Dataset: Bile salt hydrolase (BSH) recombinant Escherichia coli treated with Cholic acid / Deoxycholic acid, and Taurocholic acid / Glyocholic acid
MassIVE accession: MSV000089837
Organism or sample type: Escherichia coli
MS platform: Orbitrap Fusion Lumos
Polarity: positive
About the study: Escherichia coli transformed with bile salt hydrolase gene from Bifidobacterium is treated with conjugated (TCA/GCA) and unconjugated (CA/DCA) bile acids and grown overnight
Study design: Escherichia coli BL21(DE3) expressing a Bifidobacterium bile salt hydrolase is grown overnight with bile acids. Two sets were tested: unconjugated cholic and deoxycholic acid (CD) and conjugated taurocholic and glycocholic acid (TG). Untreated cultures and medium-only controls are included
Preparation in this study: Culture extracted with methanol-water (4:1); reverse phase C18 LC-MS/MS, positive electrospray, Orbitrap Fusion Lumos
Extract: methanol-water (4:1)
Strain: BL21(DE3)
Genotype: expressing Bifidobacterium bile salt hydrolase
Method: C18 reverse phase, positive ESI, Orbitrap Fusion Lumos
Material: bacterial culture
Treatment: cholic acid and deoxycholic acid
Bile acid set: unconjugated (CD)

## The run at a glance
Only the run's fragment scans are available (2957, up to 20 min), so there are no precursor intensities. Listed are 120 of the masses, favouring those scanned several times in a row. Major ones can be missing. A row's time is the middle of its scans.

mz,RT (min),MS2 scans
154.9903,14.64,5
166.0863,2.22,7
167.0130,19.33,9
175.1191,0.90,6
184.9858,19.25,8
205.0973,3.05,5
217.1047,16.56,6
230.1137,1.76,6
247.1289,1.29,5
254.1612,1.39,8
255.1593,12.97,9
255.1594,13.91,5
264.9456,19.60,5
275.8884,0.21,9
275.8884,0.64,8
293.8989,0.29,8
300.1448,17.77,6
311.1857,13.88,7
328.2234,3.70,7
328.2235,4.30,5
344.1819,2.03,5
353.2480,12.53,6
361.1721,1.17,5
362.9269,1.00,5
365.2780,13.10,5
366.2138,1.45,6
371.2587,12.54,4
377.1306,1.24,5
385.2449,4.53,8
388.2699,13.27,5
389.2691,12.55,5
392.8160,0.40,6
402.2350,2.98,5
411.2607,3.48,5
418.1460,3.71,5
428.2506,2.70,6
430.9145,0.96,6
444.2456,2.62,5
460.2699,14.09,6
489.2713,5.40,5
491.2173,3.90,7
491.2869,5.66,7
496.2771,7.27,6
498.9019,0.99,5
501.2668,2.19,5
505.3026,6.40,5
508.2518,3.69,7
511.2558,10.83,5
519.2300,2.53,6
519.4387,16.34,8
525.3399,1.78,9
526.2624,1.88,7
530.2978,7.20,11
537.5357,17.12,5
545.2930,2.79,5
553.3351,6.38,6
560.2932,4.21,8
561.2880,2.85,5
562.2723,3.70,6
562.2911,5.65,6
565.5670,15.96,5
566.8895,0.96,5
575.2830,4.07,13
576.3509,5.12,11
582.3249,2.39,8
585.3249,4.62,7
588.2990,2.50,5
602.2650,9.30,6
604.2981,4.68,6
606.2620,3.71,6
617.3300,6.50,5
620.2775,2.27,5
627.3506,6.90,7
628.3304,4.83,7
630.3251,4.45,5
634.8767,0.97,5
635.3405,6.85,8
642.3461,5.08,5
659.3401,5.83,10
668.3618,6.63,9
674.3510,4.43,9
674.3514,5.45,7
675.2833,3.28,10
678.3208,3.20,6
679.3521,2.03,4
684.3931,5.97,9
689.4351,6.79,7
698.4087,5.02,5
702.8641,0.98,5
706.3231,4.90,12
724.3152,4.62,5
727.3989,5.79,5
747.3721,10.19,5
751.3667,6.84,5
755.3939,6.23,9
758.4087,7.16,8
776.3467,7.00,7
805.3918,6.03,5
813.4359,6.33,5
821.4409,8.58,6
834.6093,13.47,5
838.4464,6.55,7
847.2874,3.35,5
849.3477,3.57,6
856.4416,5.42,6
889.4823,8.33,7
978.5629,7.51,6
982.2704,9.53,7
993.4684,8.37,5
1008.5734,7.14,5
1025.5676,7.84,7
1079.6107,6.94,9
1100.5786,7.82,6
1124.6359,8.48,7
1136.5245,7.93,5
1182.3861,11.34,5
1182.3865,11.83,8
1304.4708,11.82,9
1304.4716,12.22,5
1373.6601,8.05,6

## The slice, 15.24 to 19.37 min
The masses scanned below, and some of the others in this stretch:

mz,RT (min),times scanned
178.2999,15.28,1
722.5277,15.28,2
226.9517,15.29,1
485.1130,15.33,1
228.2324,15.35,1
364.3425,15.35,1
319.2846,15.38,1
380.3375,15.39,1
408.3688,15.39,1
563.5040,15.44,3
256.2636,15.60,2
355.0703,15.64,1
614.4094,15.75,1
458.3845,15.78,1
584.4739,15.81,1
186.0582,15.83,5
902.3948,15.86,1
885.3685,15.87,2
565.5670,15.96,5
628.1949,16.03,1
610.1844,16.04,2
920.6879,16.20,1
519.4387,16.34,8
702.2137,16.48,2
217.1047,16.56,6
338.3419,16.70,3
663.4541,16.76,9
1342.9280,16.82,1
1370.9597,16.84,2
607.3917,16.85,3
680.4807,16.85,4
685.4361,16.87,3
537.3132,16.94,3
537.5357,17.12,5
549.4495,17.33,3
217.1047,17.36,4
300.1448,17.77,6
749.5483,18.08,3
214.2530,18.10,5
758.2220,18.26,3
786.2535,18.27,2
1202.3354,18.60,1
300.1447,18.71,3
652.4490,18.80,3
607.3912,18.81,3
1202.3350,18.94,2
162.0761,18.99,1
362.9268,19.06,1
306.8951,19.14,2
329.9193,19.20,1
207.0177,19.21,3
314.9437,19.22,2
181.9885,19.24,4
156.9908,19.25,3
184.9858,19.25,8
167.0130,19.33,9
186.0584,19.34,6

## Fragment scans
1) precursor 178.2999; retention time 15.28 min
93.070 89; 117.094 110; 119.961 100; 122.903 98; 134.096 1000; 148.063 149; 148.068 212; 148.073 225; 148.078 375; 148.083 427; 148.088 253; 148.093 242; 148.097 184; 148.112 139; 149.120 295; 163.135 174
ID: No annotation.

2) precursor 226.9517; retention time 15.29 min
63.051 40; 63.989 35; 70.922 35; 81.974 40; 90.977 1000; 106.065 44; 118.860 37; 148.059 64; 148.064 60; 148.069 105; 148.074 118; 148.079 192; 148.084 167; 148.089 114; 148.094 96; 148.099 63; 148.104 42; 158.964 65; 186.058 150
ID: Likely salt cluster ion.

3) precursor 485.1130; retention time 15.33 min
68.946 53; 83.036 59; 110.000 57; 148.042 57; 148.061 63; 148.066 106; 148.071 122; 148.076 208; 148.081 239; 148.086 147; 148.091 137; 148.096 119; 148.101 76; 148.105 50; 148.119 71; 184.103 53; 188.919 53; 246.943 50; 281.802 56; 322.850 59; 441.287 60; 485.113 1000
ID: Ion formula probably C23H21F3N2NaO3S+. Another ion of the same compound would help confirm this.
Peak assignments: m/z 148.042 C5H10NO2S+ | m/z 485.113 precursor

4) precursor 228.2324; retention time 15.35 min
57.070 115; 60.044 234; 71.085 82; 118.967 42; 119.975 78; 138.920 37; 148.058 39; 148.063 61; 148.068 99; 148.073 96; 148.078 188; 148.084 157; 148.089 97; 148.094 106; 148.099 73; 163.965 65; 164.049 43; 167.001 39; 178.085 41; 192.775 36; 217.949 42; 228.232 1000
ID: Likely formula C14H29NO ([M+H]+, ion C14H30NO+).

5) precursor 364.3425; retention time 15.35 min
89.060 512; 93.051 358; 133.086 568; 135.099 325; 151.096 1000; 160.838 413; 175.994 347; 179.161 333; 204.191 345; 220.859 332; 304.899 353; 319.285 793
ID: Ion formula probably C20H46NO4+.
Structure candidates for C20H42O4 [M+NH4]+, most likely first: 0.34 2-[2-(2-tetradecoxyethoxy)ethoxy]ethanol, CCCCCCCCCCCCCCOCCOCCOCCO | 0.66 none of these
Peak assignments: m/z 151.096 C6H15O4+ | m/z 319.285 C18H39O4+

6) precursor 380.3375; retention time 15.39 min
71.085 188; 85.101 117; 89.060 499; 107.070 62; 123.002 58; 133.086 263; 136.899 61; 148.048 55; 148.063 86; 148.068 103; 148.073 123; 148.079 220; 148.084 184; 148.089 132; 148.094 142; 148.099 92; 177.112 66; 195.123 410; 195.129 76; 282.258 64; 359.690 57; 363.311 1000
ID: [M+NH4]+ of C20H42O5; a weak lead is 3,6,9,12-Tetraoxatetracosan-1-ol, CCCCCCCCCCCCOCCOCCOCCOCCO or something close to it. Class: Organooxygen compounds.
Peak assignments: m/z 71.085 C5H11+ | m/z 85.101 C6H13+ | m/z 107.070 C4H11O3+ | m/z 195.123 C8H19O5+ | m/z 363.311 C20H43O5+

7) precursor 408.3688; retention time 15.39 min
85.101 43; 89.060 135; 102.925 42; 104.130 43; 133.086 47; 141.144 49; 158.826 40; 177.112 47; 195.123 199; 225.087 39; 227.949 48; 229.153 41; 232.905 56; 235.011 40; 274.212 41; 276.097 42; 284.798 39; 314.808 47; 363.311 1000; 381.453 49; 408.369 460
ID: Ion formula probably C22H50NO5+.
Structure candidates for C22H46O5 [M+NH4]+, most likely first: 0.34 2-[2-[2-(2-tetradecoxyethoxy)ethoxy]ethoxy]ethanol, CCCCCCCCCCCCCCOCCOCCOCCOCCO | 0.66 none of these
Peak assignments: m/z 85.101 C6H13+ | m/z 195.123 C8H19O5+ | m/z 363.311 C20H43O5+ | m/z 408.369 precursor

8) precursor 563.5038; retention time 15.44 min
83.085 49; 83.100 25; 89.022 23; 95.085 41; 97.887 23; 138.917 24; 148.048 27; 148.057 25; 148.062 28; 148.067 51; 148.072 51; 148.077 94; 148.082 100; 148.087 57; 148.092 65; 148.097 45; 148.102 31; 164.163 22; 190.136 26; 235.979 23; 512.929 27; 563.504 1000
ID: Low-mass fragments fit 95.085 C7H11+, 83.085 C6H11+.

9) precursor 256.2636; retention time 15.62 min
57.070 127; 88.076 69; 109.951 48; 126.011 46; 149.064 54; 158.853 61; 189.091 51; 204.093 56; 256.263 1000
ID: Likely formula C16H33NO ([M+H]+, ion C16H34NO+).

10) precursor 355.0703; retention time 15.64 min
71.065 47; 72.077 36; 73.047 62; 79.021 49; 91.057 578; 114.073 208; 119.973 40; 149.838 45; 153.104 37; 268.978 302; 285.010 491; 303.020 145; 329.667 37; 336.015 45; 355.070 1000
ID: Likely siloxane background ion.

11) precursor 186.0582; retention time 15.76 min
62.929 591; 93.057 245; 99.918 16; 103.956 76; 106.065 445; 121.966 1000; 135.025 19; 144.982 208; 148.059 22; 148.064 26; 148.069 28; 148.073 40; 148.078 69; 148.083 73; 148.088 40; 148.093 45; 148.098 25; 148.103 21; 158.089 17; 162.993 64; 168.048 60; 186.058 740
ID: Likely metal adduct ion.

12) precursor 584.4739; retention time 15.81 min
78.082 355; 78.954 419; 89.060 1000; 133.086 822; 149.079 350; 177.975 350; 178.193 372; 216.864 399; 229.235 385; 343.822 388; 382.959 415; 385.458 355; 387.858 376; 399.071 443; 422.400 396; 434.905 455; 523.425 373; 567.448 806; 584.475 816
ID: Ion formula probably C30H66NO9+.

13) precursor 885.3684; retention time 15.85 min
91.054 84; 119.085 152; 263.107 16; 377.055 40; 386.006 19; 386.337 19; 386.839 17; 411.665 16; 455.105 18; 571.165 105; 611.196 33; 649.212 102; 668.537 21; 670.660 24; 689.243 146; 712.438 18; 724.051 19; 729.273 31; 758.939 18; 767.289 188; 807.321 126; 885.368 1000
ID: Tentatively CC(C)(c1ccccc1)c1ccc(OP2(=O)OCC3(CO2)COP(=O)(Oc2ccc(C(C)(C)c4ccccc4)cc2C(C)(C)c2ccccc2)OC3)c(C(C)(C)c2ccccc2)c1 (C53H58O8P2, [M+H]+).
Structure candidates for C53H58O8P2 [M+H]+, most likely first: 0.68 CC(C)(c1ccccc1)c1ccc(OP2(=O)OCC3(CO2)COP(=O)(Oc2ccc(C(C)(C)c4ccccc4)cc2C(C)(C)c2ccccc2)OC3)c(C(C)(C)c2ccccc2)c1 | 0.32 none of these
Peak assignments: m/z 91.054 C7H7+ | m/z 119.085 C9H11+ | m/z 263.107 C18H15O2+ | m/z 377.055 C14H19O8P2+ | m/z 455.105 C27H20O5P+ | m/z 729.273 C41H47O8P2+ | m/z 807.321 C47H53O8P2+ | m/z 885.368 precursor

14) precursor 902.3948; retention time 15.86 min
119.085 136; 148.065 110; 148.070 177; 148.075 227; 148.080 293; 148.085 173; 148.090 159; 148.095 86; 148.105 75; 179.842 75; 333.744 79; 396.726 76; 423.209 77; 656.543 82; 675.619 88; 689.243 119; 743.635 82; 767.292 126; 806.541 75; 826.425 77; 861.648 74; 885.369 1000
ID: Appears at about the same time as scan 13, and together they fit one molecule, C53H58O8P2, as [M+H]+ there and [M+NH4]+ here. So this ion is probably C53H62NO8P2+.
Peak assignments: m/z 119.085 C9H11+ | m/z 423.209 C26H32O3P+ | m/z 689.243 C38H43O8P2+ | m/z 767.292 C47H47NO5P2+• | m/z 885.369 C53H59O8P2+

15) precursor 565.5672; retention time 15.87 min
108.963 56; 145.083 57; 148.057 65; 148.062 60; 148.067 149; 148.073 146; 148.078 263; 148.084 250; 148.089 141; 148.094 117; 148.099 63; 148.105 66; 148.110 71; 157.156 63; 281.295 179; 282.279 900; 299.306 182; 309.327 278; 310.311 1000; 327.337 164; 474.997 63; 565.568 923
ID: [M+H]+ of C36H72N2O2; a weak lead is N-[2-(hexadecanoylamino)ethyl]octadecanamide, CCCCCCCCCCCCCCCCCC(=O)NCCNC(=O)CCCCCCCCCCCCCCC or something close to it.
Structure candidates for C36H72N2O2 [M+H]+, most likely first: 0.34 N-[2-(hexadecanoylamino)ethyl]octadecanamide, CCCCCCCCCCCCCCCCCC(=O)NCCNC(=O)CCCCCCCCCCCCCCC | 0.07 N-[4-(hexadecanoylamino)butyl]hexadecanamide, CCCCCCCCCCCCCCCC(=O)NCCCCNC(=O)CCCCCCCCCCCCCCC | 0.59 none of these
Peak assignments: m/z 281.295 C18H37N2+ | m/z 282.279 C18H36NO+ | m/z 299.306 C18H39N2O+ | m/z 309.327 C20H41N2+ | m/z 310.311 C20H40NO+ | m/z 327.337 C20H43N2O+ | m/z 565.568 precursor

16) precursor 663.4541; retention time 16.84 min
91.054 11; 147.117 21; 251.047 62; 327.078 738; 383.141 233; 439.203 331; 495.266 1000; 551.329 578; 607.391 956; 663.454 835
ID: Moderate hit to Tris(2,4-di-tert-butylphenyl)phosphate, CC(C)(C)c1ccc(OP(=O)(Oc2ccc(C(C)(C)C)cc2C(C)(C)C)Oc2ccc(C(C)(C)C)cc2C(C)(C)C)c(C(C)(C)C)c1; C42H63O4P as [M+H]+. The formula is firmer than the structure.
Peak assignments: m/z 383.141 C22H24O4P+ | m/z 439.203 C26H32O4P+ | m/z 495.266 C30H40O4P+ | m/z 551.329 C34H48O4P+ | m/z 607.391 C38H56O4P+ | m/z 663.454 precursor

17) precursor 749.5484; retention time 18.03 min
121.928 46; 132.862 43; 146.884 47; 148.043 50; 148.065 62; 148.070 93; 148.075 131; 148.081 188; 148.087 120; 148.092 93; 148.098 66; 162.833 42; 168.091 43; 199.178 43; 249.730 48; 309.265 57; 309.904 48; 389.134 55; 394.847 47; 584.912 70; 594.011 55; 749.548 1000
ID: No annotation.

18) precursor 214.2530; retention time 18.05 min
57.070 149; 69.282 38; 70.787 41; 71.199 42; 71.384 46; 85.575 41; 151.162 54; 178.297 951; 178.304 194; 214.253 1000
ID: Ion formula C14H32N+; adduct and structure open. A better scan would help confirm this.

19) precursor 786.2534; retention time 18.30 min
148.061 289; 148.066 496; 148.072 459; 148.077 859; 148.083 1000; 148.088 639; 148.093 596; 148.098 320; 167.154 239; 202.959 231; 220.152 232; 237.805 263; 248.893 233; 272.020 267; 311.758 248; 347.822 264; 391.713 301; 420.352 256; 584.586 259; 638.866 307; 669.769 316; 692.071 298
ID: Low-mass fragments fit 167.154 C10H19N2+.

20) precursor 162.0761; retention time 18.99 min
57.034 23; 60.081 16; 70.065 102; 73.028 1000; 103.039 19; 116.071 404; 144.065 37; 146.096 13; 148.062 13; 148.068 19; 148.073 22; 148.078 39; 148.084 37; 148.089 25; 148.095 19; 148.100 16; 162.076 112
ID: Ion formula C6H12NO4+; adduct and structure open.
Peak assignments: m/z 70.065 C4H8N+ | m/z 73.028 C3H5O2+ | m/z 116.071 C5H10NO2+ | m/z 162.076 precursor

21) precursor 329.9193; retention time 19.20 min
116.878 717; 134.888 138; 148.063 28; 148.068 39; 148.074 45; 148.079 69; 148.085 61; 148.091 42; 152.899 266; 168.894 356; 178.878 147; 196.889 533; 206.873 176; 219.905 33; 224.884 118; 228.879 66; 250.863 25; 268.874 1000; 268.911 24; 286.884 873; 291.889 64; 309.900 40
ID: Likely inorganic or metal-containing ion.

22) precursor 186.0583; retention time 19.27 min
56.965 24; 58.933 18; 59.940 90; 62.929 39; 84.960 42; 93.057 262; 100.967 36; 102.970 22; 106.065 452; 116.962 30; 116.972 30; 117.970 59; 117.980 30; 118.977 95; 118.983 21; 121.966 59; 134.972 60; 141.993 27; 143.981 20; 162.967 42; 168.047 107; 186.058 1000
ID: Likely formula C8H11NO2S ([M+H]+, ion C8H12NO2S+). Class: Pyridines and derivatives.
Structure candidates for C8H11NO2S [M+H]+, most likely first: 0.10 3-(2-methylsulfonylethyl)pyridine, CS(=O)(=O)CCc1cccnc1 | 0.90 none of these
Peak assignments: m/z 93.057 C6H7N+• | m/z 106.065 C7H8N+ | m/z 168.047 C8H10NOS+ | m/z 186.058 precursor

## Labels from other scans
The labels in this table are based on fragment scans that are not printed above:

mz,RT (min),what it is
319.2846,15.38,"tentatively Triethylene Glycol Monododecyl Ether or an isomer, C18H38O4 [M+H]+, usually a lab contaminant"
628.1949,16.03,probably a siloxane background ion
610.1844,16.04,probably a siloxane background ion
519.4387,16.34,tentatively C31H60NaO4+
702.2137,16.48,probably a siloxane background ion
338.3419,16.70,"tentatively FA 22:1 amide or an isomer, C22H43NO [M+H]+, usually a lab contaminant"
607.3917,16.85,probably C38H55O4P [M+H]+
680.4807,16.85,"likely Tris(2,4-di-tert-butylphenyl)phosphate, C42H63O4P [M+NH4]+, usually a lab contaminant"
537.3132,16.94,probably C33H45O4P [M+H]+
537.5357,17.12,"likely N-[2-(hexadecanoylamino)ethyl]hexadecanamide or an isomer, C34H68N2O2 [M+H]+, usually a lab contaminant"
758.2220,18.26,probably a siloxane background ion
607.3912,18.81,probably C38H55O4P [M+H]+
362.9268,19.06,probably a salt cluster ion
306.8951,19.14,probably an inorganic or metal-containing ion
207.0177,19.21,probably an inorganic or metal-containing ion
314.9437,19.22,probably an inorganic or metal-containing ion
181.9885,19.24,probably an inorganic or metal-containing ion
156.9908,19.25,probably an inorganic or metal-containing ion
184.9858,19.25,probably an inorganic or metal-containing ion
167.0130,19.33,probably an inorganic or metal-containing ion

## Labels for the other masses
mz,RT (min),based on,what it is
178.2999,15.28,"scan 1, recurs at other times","unlabelled (perhaps background, or a peak's tail)"
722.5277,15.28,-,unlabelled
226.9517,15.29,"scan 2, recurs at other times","probably a salt cluster ion (perhaps background, or a peak's tail)"
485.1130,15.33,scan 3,tentatively C23H21F3N2NaO3S+
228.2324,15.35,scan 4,probably C14H29NO [M+H]+
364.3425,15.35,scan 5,tentatively C20H46NO4+
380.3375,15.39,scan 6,"tentatively 3,6,9,12-Tetraoxatetracosan-1-ol or an isomer, C20H42O5 [M+NH4]+, usually a lab contaminant"
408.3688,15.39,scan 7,tentatively C22H50NO5+
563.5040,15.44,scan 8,unlabelled
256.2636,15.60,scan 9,probably C16H33NO [M+H]+
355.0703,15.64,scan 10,probably a siloxane background ion
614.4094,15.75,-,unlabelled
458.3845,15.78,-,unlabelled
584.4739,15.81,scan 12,tentatively C30H66NO9+
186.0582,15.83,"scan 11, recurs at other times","probably a metal adduct ion (perhaps background, or a peak's tail)"
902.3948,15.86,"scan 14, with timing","probably [M+NH4]+ of the molecule that gives 885.3685 (C53H58O8P2), usually a lab contaminant"
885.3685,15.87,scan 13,"tentatively CC(C)(c1ccccc1)c1ccc(OP2(=O)OCC3(CO2)COP(=O)(Oc2ccc(C(C)(C)c4ccccc4)cc2C(C)(C)c2ccccc2)OC3)c(C(C)(C)c2ccccc2)c1, C53H58O8P2 [M+H]+, usually a lab contaminant"
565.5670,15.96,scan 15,"tentatively N-[2-(hexadecanoylamino)ethyl]octadecanamide or an isomer, C36H72N2O2 [M+H]+, usually a lab contaminant"
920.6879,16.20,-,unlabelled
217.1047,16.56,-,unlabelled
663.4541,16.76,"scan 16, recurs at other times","tentatively Tris(2,4-di-tert-butylphenyl)phosphate or an isomer, C42H63O4P [M+H]+, usually a lab contaminant (perhaps background, or a peak's tail)"
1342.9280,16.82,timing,"probably [2M+NH4]+ of the molecule that gives 680.4807 (likely Tris(2,4-di-tert-butylphenyl)phosphate), usually a lab contaminant"
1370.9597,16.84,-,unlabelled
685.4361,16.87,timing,"probably [M+Na]+ of the molecule that gives 680.4807 (likely Tris(2,4-di-tert-butylphenyl)phosphate), usually a lab contaminant"
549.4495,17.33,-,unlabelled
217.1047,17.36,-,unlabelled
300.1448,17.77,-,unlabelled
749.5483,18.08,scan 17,unlabelled
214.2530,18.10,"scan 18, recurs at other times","probably C14H32N+ (perhaps background, or a peak's tail)"
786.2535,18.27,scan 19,unlabelled
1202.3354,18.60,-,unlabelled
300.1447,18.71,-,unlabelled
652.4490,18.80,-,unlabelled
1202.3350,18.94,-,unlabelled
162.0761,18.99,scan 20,C6H12NO4+
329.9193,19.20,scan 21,probably an inorganic or metal-containing ion
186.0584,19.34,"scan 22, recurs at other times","probably C8H11NO2S [M+H]+ (perhaps background, or a peak's tail)"

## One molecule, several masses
- At 15.87 min, 2 masses probably come from one molecule, tentatively CC(C)(c1ccccc1)c1ccc(OP2(=O)OCC3(CO2)COP(=O)(Oc2ccc(C(C)(C)c4ccccc4)cc2C(C)(C)c2ccccc2)OC3)c(C(C)(C)c2ccccc2)c1 (C53H58O8P2), usually a lab contaminant: 885.3685 [M+H]+ and 902.3948 [M+NH4]+.
- At 16.85 min, 3 masses probably come from one molecule, likely Tris(2,4-di-tert-butylphenyl)phosphate (C42H63O4P), usually a lab contaminant: 680.4807 [M+NH4]+, 685.4361 [M+Na]+ and 1342.9280 [2M+NH4]+.